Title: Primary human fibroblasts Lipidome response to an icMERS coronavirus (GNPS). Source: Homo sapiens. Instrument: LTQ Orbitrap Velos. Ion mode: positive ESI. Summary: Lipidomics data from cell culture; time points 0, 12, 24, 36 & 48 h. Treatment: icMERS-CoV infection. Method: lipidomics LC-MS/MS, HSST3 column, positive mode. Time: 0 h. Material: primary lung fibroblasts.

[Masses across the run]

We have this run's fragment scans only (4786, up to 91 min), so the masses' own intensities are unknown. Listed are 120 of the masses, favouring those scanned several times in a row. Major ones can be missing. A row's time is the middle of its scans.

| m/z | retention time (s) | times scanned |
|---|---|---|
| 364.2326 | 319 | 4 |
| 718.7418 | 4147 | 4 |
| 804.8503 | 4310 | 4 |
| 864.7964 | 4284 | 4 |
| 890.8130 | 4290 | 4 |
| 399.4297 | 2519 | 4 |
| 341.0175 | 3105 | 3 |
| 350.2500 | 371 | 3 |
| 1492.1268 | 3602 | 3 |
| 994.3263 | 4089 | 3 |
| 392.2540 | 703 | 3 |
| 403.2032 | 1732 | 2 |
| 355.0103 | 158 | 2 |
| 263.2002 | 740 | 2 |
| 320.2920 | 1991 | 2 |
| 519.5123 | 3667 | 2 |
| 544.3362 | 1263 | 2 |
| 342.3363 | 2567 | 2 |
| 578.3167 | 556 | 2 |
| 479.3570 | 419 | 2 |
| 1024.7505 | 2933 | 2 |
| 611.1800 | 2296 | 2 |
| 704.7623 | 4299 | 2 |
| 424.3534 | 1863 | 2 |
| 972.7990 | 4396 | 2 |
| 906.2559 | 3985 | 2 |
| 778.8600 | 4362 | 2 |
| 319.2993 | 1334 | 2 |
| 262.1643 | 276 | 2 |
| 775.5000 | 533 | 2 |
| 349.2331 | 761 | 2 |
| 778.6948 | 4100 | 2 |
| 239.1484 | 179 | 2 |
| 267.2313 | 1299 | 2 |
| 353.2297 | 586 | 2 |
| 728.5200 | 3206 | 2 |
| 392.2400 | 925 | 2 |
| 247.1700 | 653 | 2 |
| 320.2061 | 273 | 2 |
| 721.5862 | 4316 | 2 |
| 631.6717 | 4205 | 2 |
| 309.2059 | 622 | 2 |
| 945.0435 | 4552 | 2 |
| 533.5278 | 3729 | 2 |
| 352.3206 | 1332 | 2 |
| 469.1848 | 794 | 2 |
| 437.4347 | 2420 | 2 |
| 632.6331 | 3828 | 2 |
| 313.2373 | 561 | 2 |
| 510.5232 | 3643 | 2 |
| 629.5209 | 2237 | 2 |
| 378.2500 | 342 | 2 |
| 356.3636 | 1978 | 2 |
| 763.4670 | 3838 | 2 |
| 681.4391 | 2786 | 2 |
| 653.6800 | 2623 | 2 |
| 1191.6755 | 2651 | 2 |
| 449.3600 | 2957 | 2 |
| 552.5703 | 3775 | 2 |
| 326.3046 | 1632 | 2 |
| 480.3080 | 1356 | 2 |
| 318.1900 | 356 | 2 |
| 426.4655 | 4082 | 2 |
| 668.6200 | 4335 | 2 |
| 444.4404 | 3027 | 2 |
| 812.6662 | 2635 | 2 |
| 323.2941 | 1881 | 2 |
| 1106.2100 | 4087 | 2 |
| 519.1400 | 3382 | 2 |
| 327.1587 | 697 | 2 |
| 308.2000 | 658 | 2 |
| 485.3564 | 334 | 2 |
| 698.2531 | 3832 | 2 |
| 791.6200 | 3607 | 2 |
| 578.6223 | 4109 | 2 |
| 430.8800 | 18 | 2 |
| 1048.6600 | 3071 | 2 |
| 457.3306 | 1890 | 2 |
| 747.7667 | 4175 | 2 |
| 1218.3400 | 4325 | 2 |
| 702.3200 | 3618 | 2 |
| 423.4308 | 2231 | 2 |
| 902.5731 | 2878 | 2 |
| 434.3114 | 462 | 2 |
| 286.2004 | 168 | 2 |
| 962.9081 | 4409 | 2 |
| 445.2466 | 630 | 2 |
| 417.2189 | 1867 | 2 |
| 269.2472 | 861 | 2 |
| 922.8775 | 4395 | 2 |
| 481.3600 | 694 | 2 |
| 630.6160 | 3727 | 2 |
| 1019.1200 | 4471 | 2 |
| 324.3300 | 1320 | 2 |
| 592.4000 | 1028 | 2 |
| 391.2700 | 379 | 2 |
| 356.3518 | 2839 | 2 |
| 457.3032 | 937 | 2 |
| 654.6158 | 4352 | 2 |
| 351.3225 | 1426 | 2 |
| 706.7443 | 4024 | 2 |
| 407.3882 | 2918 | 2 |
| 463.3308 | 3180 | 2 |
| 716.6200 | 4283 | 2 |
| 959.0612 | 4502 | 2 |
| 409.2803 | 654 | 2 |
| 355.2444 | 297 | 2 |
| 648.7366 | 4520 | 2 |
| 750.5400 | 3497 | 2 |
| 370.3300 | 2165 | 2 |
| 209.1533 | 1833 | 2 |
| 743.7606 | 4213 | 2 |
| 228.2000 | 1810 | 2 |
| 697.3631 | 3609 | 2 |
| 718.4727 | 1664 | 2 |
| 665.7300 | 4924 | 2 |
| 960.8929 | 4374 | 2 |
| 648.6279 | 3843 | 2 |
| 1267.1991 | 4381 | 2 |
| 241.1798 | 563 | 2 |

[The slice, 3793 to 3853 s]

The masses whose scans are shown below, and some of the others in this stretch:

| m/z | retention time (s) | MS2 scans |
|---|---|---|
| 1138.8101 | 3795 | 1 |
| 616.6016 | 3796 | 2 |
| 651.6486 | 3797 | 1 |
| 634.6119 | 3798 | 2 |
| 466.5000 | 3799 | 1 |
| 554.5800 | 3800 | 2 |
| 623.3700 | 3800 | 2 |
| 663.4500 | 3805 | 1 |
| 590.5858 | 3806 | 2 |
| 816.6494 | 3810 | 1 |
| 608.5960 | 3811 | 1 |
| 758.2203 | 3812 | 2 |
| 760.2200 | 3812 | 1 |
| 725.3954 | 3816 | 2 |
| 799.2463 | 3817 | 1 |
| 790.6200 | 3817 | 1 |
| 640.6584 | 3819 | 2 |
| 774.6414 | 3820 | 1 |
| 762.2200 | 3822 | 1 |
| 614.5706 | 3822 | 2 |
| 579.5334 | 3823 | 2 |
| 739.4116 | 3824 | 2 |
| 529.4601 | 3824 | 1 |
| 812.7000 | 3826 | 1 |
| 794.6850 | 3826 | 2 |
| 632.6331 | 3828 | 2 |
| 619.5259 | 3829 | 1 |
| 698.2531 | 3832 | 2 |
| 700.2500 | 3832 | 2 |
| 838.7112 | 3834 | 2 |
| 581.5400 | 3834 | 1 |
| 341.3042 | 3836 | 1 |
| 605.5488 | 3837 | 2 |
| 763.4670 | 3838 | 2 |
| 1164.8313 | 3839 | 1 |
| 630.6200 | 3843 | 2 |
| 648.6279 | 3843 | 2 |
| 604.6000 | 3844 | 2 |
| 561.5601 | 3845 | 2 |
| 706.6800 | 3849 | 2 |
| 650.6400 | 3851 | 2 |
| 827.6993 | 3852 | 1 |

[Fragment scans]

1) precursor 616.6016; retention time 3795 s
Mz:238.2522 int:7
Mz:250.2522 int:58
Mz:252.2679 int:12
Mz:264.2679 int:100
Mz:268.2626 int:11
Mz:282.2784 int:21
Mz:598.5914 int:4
Composition C41H78NO2+; not identified further. Estimated probability 0.99. Class: Sphingolipids.
Annotated peaks: 238.2522 = C16H32N+ | 250.2522 = C17H32N+ | 252.2679 = C17H34N+ | 264.2679 = C18H34N+ | 268.2626 = C17H34NO+ | 282.2784 = C18H36NO+

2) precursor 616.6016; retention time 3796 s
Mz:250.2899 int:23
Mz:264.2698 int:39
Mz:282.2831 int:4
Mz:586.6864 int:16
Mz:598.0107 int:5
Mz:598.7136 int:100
Composition C41H78NO2+; not identified further. This scan alone may not settle the call. Much of the strong signal is not assigned to this ion.

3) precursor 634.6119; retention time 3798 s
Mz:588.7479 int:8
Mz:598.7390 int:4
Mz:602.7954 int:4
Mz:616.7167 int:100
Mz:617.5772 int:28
Composition C41H80NO3+; not identified further. This scan alone may not settle the call.

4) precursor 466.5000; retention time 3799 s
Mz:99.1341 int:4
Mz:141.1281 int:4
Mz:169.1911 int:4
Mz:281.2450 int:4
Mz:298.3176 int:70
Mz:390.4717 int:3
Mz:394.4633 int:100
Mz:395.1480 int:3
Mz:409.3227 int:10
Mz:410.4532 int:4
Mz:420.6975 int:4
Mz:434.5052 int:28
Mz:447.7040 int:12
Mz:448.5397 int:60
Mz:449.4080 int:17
Tentative composition C31H64NO+. This scan alone may not settle the call. Much of the strong signal is not assigned to this ion.

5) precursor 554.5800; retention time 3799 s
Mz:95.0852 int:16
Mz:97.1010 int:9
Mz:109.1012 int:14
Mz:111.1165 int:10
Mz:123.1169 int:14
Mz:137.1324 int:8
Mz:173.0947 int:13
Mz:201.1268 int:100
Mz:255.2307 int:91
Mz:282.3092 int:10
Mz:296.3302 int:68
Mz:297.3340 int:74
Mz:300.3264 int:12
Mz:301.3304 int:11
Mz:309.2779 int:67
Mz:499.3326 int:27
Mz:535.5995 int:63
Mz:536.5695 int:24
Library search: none. No confident formula. Mass differences fit H2O to 536.5695. By mass alone: 137.1324 C10H17+, 123.1169 C9H15+, 111.1165 C8H15+, 109.1012 C8H13+, 97.1010 C7H13+, 95.0852 C7H11+.

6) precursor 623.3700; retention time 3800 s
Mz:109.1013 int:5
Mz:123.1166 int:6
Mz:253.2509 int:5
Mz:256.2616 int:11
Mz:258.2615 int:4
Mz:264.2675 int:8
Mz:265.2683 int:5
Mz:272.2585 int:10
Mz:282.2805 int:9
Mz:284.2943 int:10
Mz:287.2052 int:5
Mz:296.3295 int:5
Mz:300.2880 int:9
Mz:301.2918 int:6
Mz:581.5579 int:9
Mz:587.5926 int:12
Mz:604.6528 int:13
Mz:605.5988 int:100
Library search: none. No confident formula. By mass alone: 123.1166 C9H15+, 109.1013 C8H13+.

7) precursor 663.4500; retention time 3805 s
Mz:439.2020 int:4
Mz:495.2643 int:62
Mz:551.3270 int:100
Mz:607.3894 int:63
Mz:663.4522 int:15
Likely Tris(2,4-di-tert-butylphenyl)phosphate, CC(C)(C)c1ccc(OP(=O)(Oc2ccc(C(C)(C)C)cc2C(C)(C)C)Oc2ccc(C(C)(C)C)cc2C(C)(C)C)c(C(C)(C)C)c1 or a close isomer (C42H63O4P, [M+H]+). Estimated probability 0.75. Class: Organic phosphoric acids and derivatives.
Possible structures for C42H63O4P [M+H]+ (probability): 0.40 Tris(2,4-di-tert-butylphenyl)phosphate, CC(C)(C)c1ccc(OP(=O)(Oc2ccc(C(C)(C)C)cc2C(C)(C)C)Oc2ccc(C(C)(C)C)cc2C(C)(C)C)c(C(C)(C)C)c1 | 0.04 tris(3,5-ditert-butylphenyl) phosphate, CC(C)(C)c1cc(OP(=O)(Oc2cc(C(C)(C)C)cc(C(C)(C)C)c2)Oc2cc(C(C)(C)C)cc(C(C)(C)C)c2)cc(C(C)(C)C)c1 | 0.56 something else
Annotated peaks: 495.2643 = C30H40O4P+ | 551.3270 = C34H48O4P+ | 607.3894 = C38H56O4P+ (C4H8 lost) | 663.4522 = C42H64O4P+ (precursor)

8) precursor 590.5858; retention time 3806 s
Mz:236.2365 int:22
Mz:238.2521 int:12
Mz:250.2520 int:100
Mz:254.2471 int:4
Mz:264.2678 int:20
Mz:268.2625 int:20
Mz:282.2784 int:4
Lipid Cer 39:1;O2 (C39H77NO3, [M+H-H2O]+); chains and positions are not fixed. Estimated probability 0.94.
Annotated peaks: 236.2365 = C16H30N+ | 238.2521 = C16H32N+ | 250.2520 = C17H32N+ | 264.2678 = C18H34N+ | 268.2625 = C17H34NO+

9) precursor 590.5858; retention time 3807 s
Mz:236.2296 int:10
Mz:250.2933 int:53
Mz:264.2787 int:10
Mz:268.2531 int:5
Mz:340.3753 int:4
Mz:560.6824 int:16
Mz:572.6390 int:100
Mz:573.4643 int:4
Composition C39H76NO2+; not identified further. This scan alone may not settle the call. Much of the strong signal is not assigned to this ion.

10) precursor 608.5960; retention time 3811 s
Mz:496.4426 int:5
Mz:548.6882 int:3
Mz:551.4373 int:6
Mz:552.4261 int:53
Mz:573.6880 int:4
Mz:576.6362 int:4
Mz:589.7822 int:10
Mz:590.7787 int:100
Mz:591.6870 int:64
Tentative composition C39H78NO3+. This scan alone may not settle the call.

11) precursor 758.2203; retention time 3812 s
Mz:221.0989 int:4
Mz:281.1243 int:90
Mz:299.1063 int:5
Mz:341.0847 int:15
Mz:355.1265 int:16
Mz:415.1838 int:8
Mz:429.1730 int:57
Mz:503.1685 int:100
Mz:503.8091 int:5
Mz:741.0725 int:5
Likely siloxane background ion. This scan alone may not settle the call. Estimated probability 0.93.

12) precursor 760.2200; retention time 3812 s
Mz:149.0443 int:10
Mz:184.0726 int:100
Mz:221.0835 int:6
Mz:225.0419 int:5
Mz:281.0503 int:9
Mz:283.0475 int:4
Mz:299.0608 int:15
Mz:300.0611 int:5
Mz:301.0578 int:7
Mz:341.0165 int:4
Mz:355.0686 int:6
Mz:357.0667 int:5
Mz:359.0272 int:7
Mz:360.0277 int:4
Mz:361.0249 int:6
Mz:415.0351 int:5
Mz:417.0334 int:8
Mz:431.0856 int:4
Likely siloxane background ion. Estimated probability 0.95.

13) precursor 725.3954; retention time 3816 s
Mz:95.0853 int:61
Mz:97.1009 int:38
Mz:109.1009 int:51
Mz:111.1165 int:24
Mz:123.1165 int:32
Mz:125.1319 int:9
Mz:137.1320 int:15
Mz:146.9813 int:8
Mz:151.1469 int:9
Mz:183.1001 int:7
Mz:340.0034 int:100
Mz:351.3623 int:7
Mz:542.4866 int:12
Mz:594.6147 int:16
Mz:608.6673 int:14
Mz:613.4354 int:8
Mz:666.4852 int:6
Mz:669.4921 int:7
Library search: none. No confident formula. By mass alone: 137.1320 C10H17+, 125.1319 C9H17+, 123.1165 C9H15+, 111.1165 C8H15+, 109.1009 C8H13+, 97.1009 C7H13+, 95.0853 C7H11+.

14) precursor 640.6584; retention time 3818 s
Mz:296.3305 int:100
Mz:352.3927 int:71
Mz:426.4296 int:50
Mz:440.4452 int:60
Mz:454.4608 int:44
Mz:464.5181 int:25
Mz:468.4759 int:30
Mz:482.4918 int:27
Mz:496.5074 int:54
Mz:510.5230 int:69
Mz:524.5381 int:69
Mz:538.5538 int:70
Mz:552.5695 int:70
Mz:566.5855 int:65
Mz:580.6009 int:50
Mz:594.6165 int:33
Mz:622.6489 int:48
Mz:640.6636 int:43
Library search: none. Formula candidates: C41H86NO3+, score 0.71. Top candidate: [M+H]+ of C41H85NO3. If C41H86NO3+: fragments: 622.6489 C41H84NO2+, 594.6165 C39H80NO2+, 580.6009 C38H78NO2+, 566.5855 C37H76NO2+, 552.5695 C36H74NO2+, 538.5538 C35H72NO2+, 524.5381 C34H70NO2+, 510.5230 C33H68NO2+, 496.5074 C32H66NO2+, 482.4918 C31H64NO2+, 468.4759 C30H62NO2+, 464.5181 C32H66N+, 454.4608 C29H60NO2+, 440.4452 C28H58NO2+, 426.4296 C27H56NO2+, 352.3927 C24H50N+, 296.3305 C20H42N+. Mass differences fit H2O to 622.6489, C2H6O to 594.6165.

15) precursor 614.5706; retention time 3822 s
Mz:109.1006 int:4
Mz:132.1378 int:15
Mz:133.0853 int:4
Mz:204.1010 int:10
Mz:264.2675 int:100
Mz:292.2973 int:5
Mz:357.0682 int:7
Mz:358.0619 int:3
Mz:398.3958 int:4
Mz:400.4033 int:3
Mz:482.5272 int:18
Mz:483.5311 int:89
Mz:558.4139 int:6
Tentative composition C37H76NO5+. This scan alone may not settle the call. Estimated probability 0.73.
Annotated peaks: 109.1006 = C8H13+ | 264.2675 = C18H34N+ | 292.2973 = C20H38N+ | 482.5272 = C32H68NO+

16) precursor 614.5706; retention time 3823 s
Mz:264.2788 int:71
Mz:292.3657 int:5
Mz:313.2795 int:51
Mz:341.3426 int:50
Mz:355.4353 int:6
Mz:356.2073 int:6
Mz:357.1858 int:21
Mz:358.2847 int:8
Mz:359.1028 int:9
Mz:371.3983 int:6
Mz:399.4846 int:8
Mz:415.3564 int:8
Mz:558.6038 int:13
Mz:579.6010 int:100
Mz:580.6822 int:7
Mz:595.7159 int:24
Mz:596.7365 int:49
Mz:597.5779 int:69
Tentative composition C37H76NO5+.

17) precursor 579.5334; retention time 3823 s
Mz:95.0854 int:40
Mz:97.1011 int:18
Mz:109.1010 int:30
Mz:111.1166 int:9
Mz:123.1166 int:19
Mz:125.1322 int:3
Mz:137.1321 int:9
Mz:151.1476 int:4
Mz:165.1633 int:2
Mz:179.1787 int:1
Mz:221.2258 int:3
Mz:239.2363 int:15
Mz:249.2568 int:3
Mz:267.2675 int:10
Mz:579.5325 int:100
Tentative composition C37H71O4+.
Annotated peaks: 95.0854 = C7H11+ | 97.1011 = C7H13+ | 109.1010 = C8H13+ | 111.1166 = C8H15+ | 123.1166 = C9H15+ | 125.1322 = C9H17+ | 137.1321 = C10H17+ | 151.1476 = C11H19+ | 165.1633 = C12H21+ | 221.2258 = C16H29+ | 239.2363 = C16H31O+ | 249.2568 = C18H33+ | 267.2675 = C18H35O+ | 579.5325 = C37H71O4+ (precursor)

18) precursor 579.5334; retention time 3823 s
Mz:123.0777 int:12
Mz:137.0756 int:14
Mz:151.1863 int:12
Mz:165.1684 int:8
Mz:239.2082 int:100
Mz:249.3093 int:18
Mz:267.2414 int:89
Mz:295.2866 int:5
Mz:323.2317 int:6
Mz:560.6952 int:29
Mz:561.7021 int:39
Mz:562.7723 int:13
Composition C37H71O4+; not identified further. This scan alone may not settle the call.

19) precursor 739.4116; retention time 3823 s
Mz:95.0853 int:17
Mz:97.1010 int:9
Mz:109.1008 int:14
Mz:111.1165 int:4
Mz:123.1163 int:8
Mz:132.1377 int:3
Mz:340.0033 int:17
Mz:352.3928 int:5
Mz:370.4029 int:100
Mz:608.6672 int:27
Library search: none. No confident formula. By mass alone: 123.1163 C9H15+, 109.1008 C8H13+, 97.1010 C7H13+, 95.0853 C7H11+.

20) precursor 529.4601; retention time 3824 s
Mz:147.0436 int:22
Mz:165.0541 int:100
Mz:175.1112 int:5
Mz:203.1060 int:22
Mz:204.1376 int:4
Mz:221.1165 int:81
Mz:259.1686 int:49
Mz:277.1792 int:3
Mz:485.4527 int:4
Tentatively CCCCCCCCCCCCCCCCCCOC(=O)C=Cc1cc(C(C)(C)C)c(O)c(C(C)(C)C)c1 or a related isomer (C35H60O3, [M+H]+). Estimated probability 0.52. Class: Fatty Acyls.
Possible structures for C35H60O3 [M+H]+ (probability): 0.40 CCCCCCCCCCCCCCCCCCOC(=O)C=Cc1cc(C(C)(C)C)c(O)c(C(C)(C)C)c1 | 0.60 something else
Annotated peaks: 147.0436 = C9H7O2+ | 165.0541 = C9H9O3+ | 175.1112 = C12H15O+ | 203.1060 = C13H15O2+ | 221.1165 = C13H17O3+ | 259.1686 = C17H23O2+

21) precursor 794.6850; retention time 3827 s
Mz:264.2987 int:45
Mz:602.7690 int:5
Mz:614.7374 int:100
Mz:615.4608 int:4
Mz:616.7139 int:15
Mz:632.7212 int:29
Composition C48H92NO7+; not identified further. This scan alone may not settle the call. Much of the strong signal is not assigned to this ion.

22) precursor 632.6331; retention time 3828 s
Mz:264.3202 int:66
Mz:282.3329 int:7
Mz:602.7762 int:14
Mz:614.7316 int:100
Composition C42H82NO2+; not identified further. This scan alone may not settle the call. Much of the strong signal is not assigned to this ion.

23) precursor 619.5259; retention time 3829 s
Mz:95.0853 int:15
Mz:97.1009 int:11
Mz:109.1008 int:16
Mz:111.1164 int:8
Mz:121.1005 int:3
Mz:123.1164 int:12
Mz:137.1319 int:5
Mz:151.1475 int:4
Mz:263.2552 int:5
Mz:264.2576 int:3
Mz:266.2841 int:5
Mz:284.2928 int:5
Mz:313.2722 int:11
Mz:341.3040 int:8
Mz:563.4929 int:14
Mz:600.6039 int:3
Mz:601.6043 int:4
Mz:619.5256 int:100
Tentative composition C37H72NaO5+.
Annotated peaks: 95.0853 = C7H11+ | 97.1009 = C7H13+ | 109.1008 = C8H13+ | 111.1164 = C8H15+ | 121.1005 = C9H13+ | 123.1164 = C9H15+ | 137.1319 = C10H17+ | 151.1475 = C11H19+ | 313.2722 = C19H37O3+ | 341.3040 = C21H41O3+ | 619.5256 = C37H72NaO5+ (precursor)

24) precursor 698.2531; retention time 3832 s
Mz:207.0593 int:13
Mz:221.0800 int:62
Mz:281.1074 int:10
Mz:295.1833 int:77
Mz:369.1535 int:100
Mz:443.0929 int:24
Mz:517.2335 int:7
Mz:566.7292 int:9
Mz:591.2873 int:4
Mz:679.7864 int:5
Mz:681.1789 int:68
Likely siloxane background ion. This scan alone may not settle the call. Estimated probability 0.93.

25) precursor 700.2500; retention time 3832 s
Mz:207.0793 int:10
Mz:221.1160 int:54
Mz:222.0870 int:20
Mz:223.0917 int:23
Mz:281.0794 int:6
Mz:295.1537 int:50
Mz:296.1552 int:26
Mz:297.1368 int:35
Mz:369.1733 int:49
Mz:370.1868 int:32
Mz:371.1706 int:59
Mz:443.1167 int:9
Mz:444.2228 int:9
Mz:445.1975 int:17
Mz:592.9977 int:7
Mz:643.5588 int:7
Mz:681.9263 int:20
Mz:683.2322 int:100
Likely siloxane background ion. This scan alone may not settle the call. Estimated probability 0.93.

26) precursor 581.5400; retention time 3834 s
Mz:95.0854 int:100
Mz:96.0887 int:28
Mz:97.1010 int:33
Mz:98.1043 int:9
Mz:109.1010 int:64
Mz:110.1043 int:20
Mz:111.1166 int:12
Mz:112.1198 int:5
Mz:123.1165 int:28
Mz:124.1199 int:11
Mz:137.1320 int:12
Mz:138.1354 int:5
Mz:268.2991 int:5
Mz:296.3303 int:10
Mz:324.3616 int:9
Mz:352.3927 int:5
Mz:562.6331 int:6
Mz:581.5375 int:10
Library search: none. No confident formula. By mass alone: 137.1320 C10H17+, 123.1165 C9H15+, 111.1166 C8H15+, 109.1010 C8H13+, 97.1010 C7H13+, 95.0854 C7H11+.

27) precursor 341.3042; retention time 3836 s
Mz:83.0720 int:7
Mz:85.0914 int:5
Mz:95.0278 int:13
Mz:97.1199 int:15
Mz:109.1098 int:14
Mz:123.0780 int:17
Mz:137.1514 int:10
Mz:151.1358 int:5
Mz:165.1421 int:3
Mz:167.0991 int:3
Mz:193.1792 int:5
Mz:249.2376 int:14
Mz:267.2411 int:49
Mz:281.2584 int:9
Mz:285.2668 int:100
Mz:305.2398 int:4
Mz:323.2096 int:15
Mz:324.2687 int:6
Tentative composition C21H41O3+. This scan alone may not settle the call.

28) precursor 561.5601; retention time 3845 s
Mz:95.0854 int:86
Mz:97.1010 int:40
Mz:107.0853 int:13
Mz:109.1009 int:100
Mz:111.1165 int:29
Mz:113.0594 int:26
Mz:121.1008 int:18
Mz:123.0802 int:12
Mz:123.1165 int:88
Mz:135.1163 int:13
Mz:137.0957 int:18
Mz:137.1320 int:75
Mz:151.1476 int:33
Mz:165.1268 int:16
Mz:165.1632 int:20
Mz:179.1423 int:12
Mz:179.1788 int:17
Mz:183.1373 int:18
Tentative composition C38H73O2+. Estimated probability 0.78.
Annotated peaks: 95.0854 = C7H11+ | 97.1010 = C7H13+ | 107.0853 = C8H11+ | 109.1009 = C8H13+ | 111.1165 = C8H15+ | 113.0594 = C6H9O2+ | 121.1008 = C9H13+ | 123.0802 = C8H11O+ | 123.1165 = C9H15+ | 135.1163 = C10H15+ | 137.0957 = C9H13O+ | 137.1320 = C10H17+ | 151.1476 = C11H19+ | 165.1268 = C11H17O+ | 165.1632 = C12H21+ | 179.1423 = C12H19O+ | 179.1788 = C13H23+ | 183.1373 = C11H19O2+

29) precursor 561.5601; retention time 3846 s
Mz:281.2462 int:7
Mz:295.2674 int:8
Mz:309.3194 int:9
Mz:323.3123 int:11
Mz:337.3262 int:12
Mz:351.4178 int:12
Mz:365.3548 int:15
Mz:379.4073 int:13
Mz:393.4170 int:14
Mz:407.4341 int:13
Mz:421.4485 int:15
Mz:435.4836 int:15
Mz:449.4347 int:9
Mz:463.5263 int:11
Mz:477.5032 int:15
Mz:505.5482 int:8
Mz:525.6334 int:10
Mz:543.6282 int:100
Tentative composition C38H73O2+. This scan alone may not settle the call. Much of the strong signal is not assigned to this ion.

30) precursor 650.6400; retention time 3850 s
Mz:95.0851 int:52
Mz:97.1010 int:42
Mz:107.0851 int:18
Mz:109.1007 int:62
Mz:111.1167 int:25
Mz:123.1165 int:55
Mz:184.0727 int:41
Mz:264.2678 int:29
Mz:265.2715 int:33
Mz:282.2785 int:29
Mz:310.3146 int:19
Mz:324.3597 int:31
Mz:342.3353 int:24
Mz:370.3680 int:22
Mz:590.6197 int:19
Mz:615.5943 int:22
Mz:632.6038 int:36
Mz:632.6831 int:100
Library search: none. No confident formula. Mass differences fit C2H4O2 to 590.6197. By mass alone: 123.1165 C9H15+, 111.1167 C8H15+, 109.1007 C8H13+, 107.0851 C8H11+, 97.1010 C7H13+, 95.0851 C7H11+.

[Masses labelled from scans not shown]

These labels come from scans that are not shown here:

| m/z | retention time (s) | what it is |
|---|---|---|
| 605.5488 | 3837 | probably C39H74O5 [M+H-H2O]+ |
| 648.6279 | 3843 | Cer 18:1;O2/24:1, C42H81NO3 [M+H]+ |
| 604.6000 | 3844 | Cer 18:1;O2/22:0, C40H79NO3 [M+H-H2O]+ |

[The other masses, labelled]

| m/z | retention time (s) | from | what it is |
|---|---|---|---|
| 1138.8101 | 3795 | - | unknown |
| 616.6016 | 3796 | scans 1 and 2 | C41H78NO2+ |
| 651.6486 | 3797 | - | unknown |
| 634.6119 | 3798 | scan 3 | probably C41H80NO3+ |
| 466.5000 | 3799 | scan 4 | tentatively C31H64NO+ (the spectrum may be mixed) |
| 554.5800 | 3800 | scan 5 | unknown |
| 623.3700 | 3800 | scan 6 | unknown |
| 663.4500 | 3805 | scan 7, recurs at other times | likely Tris(2,4-di-tert-butylphenyl)phosphate or an isomer, C42H63O4P [M+H]+, usually a lab contaminant (perhaps background, or a peak's tail) |
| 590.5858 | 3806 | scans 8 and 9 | Cer 39:1;O2, C39H77NO3 [M+H-H2O]+ |
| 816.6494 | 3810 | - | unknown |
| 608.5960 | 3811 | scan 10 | tentatively C39H78NO3+ |
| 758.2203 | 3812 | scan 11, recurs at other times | probably a siloxane background ion (perhaps background, or a peak's tail) |
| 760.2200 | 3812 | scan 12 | probably a siloxane background ion |
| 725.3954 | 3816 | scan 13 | unknown |
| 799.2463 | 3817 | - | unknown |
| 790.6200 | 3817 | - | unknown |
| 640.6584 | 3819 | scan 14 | unknown |
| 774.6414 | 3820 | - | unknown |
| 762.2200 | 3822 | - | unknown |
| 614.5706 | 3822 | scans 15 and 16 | tentatively C37H76NO5+ |
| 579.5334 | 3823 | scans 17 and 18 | tentatively C37H71O4+ |
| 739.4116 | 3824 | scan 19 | unknown |
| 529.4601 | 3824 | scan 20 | tentatively CCCCCCCCCCCCCCCCCCOC(=O)C=Cc1cc(C(C)(C)C)c(O)c(C(C)(C)C)c1 or an isomer, C35H60O3 [M+H]+, usually a lab contaminant |
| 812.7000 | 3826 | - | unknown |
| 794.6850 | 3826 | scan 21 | probably C48H92NO7+ (the spectrum may be mixed) |
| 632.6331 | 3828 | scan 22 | probably C42H82NO2+ (the spectrum may be mixed) |
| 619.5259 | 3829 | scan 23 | tentatively C37H72NaO5+ |
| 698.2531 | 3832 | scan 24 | probably a siloxane background ion |
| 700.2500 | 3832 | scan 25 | probably a siloxane background ion |
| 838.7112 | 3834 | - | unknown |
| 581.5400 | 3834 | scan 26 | unknown |
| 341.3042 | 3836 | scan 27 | tentatively C21H41O3+ |
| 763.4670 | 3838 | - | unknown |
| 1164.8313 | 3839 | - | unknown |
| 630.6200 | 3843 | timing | probably [M+H-H2O]+ of the molecule that gives 648.6279 (Cer 18:1;O2/24:1) |
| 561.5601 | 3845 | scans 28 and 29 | tentatively C38H73O2+ |
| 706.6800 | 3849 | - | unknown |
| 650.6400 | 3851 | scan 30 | unknown |
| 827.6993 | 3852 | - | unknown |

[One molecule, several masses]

- At 3843 s, 2 masses probably come from one molecule, Cer 18:1;O2/24:1 (C42H81NO3): 648.6279 [M+H]+ and 630.6200 [M+H-H2O]+.